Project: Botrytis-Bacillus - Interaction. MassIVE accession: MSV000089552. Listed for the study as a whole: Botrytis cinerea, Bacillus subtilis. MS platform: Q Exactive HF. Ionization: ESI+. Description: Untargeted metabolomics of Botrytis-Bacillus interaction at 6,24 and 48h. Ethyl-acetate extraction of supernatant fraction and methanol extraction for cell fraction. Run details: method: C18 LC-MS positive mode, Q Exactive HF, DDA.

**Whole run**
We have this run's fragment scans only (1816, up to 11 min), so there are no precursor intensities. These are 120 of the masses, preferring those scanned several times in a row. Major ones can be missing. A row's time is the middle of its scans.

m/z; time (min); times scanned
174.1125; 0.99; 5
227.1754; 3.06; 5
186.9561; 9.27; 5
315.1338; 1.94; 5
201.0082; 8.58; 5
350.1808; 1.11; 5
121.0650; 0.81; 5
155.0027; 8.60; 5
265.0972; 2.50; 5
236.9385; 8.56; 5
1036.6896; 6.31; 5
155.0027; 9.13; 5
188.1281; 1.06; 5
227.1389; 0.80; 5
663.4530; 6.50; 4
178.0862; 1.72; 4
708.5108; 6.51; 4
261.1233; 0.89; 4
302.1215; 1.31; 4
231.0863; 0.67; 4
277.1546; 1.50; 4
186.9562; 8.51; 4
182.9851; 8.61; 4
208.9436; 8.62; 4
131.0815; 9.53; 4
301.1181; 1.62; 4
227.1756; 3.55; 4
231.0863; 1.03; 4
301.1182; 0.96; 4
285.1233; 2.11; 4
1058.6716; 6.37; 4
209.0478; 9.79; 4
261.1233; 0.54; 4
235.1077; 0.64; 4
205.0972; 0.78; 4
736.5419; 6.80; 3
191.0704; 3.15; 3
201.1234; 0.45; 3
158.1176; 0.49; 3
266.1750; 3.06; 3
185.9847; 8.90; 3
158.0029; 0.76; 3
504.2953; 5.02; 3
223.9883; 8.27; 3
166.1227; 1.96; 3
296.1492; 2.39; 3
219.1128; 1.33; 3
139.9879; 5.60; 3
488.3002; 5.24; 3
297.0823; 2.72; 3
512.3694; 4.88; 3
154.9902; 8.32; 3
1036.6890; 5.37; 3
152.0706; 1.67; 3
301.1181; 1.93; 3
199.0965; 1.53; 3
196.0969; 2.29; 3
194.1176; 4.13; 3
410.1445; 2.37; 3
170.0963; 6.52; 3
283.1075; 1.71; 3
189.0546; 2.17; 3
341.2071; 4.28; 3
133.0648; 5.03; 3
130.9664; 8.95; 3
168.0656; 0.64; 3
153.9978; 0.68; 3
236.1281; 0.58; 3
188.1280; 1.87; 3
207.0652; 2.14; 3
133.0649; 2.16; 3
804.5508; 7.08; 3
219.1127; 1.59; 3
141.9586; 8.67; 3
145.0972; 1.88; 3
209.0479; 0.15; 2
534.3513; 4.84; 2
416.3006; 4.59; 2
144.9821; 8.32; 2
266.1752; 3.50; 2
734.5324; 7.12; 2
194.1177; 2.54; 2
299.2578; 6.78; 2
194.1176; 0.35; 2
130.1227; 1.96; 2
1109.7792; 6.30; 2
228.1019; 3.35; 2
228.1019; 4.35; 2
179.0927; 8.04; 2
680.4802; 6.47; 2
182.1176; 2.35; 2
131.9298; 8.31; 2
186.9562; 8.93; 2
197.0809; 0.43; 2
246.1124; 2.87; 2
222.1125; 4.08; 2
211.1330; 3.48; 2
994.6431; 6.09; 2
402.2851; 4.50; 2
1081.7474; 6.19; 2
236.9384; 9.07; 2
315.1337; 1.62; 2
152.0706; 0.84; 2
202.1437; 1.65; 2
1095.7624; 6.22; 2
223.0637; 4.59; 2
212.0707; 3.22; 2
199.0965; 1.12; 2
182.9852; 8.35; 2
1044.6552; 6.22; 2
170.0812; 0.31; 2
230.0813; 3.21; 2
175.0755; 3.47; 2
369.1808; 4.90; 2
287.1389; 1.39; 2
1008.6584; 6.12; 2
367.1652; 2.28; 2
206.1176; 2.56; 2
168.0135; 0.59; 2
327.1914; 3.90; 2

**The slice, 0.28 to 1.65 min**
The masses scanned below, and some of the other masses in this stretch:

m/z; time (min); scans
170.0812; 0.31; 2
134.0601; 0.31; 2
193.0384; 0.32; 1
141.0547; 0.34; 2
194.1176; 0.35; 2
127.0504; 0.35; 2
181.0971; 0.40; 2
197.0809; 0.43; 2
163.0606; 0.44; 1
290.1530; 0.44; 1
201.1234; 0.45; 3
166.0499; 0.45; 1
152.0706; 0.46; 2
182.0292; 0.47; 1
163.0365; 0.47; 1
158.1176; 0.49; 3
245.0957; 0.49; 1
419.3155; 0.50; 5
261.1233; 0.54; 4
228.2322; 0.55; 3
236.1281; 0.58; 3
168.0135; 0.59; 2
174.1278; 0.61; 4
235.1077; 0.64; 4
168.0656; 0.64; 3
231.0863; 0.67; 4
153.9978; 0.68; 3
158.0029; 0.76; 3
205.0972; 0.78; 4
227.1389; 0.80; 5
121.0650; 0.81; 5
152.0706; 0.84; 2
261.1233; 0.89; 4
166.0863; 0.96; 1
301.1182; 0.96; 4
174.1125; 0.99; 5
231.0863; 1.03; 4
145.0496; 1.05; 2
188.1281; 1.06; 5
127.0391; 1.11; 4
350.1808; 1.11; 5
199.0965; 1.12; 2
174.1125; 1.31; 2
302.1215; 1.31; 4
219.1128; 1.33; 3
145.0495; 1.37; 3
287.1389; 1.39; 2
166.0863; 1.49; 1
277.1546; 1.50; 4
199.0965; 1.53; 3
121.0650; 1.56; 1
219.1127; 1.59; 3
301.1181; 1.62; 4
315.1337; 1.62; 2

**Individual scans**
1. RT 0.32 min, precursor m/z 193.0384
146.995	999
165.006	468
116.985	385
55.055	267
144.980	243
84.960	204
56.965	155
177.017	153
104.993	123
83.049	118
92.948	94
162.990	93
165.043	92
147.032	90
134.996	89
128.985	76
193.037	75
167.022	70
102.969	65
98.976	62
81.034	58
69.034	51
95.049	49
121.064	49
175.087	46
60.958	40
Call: Likely calcium adduct ion: CaC6H12NO2Na+.

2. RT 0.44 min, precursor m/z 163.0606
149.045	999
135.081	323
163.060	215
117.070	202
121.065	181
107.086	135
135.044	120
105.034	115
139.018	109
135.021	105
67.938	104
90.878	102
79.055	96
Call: Reads as siloxane background ion.

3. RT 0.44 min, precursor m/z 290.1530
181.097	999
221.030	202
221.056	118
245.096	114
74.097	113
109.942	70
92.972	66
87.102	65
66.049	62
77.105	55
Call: Mass differences fit C2H7N to 245.096. Low-mass fragments fit 74.097 C4H12N+. Candidate ion formulas, none certain: C12H24N3O3S+, score 0.18.

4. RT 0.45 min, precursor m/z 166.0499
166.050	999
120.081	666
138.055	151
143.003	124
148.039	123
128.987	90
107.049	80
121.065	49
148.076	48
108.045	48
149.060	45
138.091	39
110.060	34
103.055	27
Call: C8H8NO3+; most likely C8H7NO3 as [M+H]+. No structure assigned.

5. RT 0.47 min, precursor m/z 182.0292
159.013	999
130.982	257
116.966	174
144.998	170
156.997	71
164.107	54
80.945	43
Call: Reads as inorganic or metal-containing ion. This scan alone may not settle the call.

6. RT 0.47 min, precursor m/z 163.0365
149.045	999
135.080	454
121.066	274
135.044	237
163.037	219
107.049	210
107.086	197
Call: Reads as siloxane background ion.

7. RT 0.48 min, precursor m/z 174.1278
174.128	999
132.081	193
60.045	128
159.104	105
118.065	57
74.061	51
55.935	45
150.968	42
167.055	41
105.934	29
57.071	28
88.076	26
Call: [M+H]+ of C12H15N; best candidate, uncertain: 2,2,4-Trimethyl-1,2-dihydroquinoline, CC1=CC(C)(C)Nc2ccccc21.
Candidates for C12H15N [M+H]+, with the chance of each:
  2,2,4-Trimethyl-1,2-dihydroquinoline, CC1=CC(C)(C)Nc2ccccc21, p=0.56
  none of these, p=0.44
Annotated peaks:
  174.128 precursor
  159.104 C11H13N+•
  132.081 C9H10N+ (C3H6 lost)
  118.065 C8H8N+ (C4H8 lost)
  57.071 C4H9+

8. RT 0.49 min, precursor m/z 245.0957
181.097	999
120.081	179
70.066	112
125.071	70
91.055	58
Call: Tentatively Cyclo(L-Pro-OMet), C[S+]([O-])CCC1NC(=O)C2CCCN2C1=O or a related isomer (C10H16N2O3S, [M+H]+). Class: Carboxylic acids and derivatives.
Annotated peaks:
  181.097 C9H13N2O2+ (CH4OS lost)
  125.071 C6H9N2O+
  120.081 C8H10N+
  91.055 C7H7+
  70.066 C4H8N+

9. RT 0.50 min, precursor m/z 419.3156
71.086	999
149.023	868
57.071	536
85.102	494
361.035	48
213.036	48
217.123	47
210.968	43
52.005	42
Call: C26H43O4+; most likely C26H42O4 as [M+H]+. No structure assigned. Class: Benzene and substituted derivatives.
Annotated peaks:
  217.123 C14H17O2+
  149.023 C8H5O3+
  85.102 C6H13+
  71.086 C5H11+
  57.071 C4H9+

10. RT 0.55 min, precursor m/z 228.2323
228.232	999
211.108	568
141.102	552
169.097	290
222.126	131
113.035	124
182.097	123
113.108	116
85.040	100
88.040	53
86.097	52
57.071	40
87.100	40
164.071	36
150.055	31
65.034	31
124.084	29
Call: Tentative composition C14H30NO+. This scan alone may not settle the call. Much of the strong signal is not assigned to this ion.

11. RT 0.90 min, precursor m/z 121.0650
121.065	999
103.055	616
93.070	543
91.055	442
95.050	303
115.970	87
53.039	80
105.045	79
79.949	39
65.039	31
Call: Ion formula C8H9O+; adduct and structure open.
Annotated peaks:
  121.065 precursor
  103.055 C8H7+ (H2O lost)
  95.050 C6H7O+ (C2H2 lost)
  93.070 C7H9+ (CO lost)
  91.055 C7H7+ (CH2O lost)
  65.039 C5H5+ (C3H4O lost)
  53.039 C4H5+ (C4H4O lost)

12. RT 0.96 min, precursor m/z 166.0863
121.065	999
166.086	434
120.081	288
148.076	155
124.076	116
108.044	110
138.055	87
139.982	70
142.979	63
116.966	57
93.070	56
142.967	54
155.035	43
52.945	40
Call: Ion formula C9H12NO2+; adduct and structure open.
Annotated peaks:
  166.086 precursor
  148.076 C9H10NO+ (H2O lost)
  138.055 C7H8NO2+ (C2H4 lost)
  124.076 C7H10NO+ (C2H2O lost)
  121.065 C8H9O+ (CH3NO lost)
  120.081 C8H10N+ (CH2O2 lost)
  108.044 C6H6NO+ (C3H6O lost)
  93.070 C7H9+ (C2H3NO2 lost)

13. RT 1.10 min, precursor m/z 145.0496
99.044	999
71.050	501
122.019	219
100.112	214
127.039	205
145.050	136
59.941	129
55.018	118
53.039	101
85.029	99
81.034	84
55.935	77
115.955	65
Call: Ion formula C6H9O4+; adduct and structure open. Possibly formed in the source.
Annotated peaks:
  145.050 precursor
  127.039 C6H7O3+ (H2O lost)
  99.044 C5H7O2+ (CH2O2 lost)
  85.029 C4H5O2+ (C2H4O2 lost)
  81.034 C5H5O+ (CH2O2 + H2O lost)
  71.050 C4H7O+ (C2H2O3 lost)
  55.018 C3H3O+ (C3H6O3 lost)
  53.039 C4H5+ (C2H4O4 lost)

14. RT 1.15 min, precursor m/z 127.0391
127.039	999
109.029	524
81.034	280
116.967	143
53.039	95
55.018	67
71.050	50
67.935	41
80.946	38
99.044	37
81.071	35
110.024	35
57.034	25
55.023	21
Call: Ion formula C6H7O3+; adduct and structure open.
Annotated peaks:
  127.039 precursor
  109.029 C6H5O2+ (H2O lost)
  99.044 C5H7O2+ (CO lost)
  81.034 C5H5O+ (CH2O2 lost)
  71.050 C4H7O+ (C2O2 lost)
  57.034 C3H5O+ (C3H2O2 lost)
  55.018 C3H3O+ (C3H4O2 lost)
  53.039 C4H5+ (C2H2O3 lost)

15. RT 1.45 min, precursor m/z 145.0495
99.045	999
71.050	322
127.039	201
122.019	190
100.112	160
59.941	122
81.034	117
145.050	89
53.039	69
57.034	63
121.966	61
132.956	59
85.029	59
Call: Ion formula C6H9O4+; adduct and structure open. Possibly formed in the source.
Annotated peaks:
  145.050 precursor
  127.039 C6H7O3+ (H2O lost)
  99.045 C5H7O2+ (CH2O2 lost)
  85.029 C4H5O2+ (C2H4O2 lost)
  81.034 C5H5O+ (CH2O2 + H2O lost)
  71.050 C4H7O+ (C2H2O3 lost)
  57.034 C3H5O+ (C3H4O3 lost)
  53.039 C4H5+ (C2H4O4 lost)

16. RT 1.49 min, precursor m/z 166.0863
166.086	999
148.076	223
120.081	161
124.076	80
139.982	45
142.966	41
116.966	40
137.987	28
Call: Ion formula C9H12NO2+; adduct and structure open.
Annotated peaks:
  166.086 precursor
  148.076 C9H10NO+ (H2O lost)
  124.076 C7H10NO+ (C2H2O lost)
  120.081 C8H10N+ (CH2O2 lost)

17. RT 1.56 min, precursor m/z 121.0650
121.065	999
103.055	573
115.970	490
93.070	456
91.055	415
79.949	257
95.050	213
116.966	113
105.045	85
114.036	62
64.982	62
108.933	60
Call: Ion formula C8H9O+; adduct and structure open.
Annotated peaks:
  121.065 precursor
  103.055 C8H7+ (H2O lost)
  95.050 C6H7O+ (C2H2 lost)
  93.070 C7H9+ (CO lost)
  91.055 C7H7+ (CH2O lost)

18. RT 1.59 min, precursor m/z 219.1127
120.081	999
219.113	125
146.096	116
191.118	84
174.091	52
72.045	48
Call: Ion formula C12H15N2O2+; adduct and structure open. Class: Carboxylic acids and derivatives.
Candidates for C12H14N2O2 [M+H]+, with the chance of each:
  Cyclo(L-Phe-Ala), CC1NC(=O)C(Cc2ccccc2)NC1=O, p=0.46
  none of these, p=0.54
Annotated peaks:
  219.113 precursor
  191.118 C11H15N2O+ (CO lost)
  174.091 C11H12NO+ (CH3NO lost)
  146.096 C10H12N+ (C2H3NO2 lost)
  120.081 C8H10N+ (C4H5NO2 lost)
  72.045 C3H6NO+

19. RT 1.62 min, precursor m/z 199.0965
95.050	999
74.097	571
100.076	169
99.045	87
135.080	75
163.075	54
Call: C10H15O4+; most likely C10H14O4 as [M+H]+. No structure assigned.
Annotated peaks:
  163.075 C10H11O2+ (2 H2O lost)
  135.080 C9H11O+ (CH2O2 + H2O lost)
  99.045 C5H7O2+
  95.050 C6H7O+

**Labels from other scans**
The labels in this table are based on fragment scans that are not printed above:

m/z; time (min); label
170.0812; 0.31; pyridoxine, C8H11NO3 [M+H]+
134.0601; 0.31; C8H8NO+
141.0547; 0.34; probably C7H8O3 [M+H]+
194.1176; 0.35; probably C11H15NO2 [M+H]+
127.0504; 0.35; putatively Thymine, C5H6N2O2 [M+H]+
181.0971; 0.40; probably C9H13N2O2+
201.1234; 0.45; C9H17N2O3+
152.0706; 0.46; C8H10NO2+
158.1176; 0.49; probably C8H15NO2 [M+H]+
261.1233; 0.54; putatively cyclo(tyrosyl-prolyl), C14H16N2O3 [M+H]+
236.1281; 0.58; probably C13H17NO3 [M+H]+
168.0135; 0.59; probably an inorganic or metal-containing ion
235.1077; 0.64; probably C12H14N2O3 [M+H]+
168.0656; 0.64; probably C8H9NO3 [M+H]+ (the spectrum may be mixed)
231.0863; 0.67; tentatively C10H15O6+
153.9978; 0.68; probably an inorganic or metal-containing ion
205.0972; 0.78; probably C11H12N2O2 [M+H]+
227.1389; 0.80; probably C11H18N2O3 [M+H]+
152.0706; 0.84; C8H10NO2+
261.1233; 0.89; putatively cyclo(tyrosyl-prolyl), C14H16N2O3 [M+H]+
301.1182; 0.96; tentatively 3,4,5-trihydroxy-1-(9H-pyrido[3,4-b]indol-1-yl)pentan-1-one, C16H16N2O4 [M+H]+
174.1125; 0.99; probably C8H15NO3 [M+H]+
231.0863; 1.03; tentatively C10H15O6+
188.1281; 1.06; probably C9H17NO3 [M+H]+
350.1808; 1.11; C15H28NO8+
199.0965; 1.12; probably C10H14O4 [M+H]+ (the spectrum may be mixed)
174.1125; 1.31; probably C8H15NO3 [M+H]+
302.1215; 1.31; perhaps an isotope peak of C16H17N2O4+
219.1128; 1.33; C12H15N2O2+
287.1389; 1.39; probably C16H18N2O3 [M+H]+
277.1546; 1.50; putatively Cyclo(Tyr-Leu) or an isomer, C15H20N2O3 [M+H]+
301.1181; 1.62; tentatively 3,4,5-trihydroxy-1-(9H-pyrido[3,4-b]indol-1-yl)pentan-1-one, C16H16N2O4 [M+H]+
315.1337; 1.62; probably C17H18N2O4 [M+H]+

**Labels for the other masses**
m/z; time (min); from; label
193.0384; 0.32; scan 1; probably a calcium adduct ion
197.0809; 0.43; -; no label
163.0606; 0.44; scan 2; probably a siloxane background ion
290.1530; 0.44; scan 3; no label
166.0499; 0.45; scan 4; probably C8H7NO3 [M+H]+
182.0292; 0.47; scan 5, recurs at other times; probably an inorganic or metal-containing ion (perhaps background, or a peak's tail)
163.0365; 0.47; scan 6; probably a siloxane background ion
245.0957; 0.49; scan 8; tentatively Cyclo(L-Pro-OMet) or an isomer, C10H16N2O3S [M+H]+
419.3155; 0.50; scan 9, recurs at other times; probably C26H42O4 [M+H]+ (perhaps background, or a peak's tail)
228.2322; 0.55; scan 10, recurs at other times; tentatively C14H30NO+ (the spectrum may be mixed) (perhaps background, or a peak's tail)
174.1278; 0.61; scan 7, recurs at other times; tentatively 2,2,4-Trimethyl-1,2-dihydroquinoline, C12H15N [M+H]+, usually a lab contaminant (perhaps background, or a peak's tail)
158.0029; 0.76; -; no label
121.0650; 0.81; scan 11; C8H9O+
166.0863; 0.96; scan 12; C9H12NO2+
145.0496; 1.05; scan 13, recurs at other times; C6H9O4+ (perhaps background, or a peak's tail)
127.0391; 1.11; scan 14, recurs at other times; C6H7O3+ (perhaps background, or a peak's tail)
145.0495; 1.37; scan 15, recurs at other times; C6H9O4+ (perhaps background, or a peak's tail)
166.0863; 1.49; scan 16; C9H12NO2+
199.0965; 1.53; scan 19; probably C10H14O4 [M+H]+
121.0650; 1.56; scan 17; C8H9O+
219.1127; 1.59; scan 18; C12H15N2O2+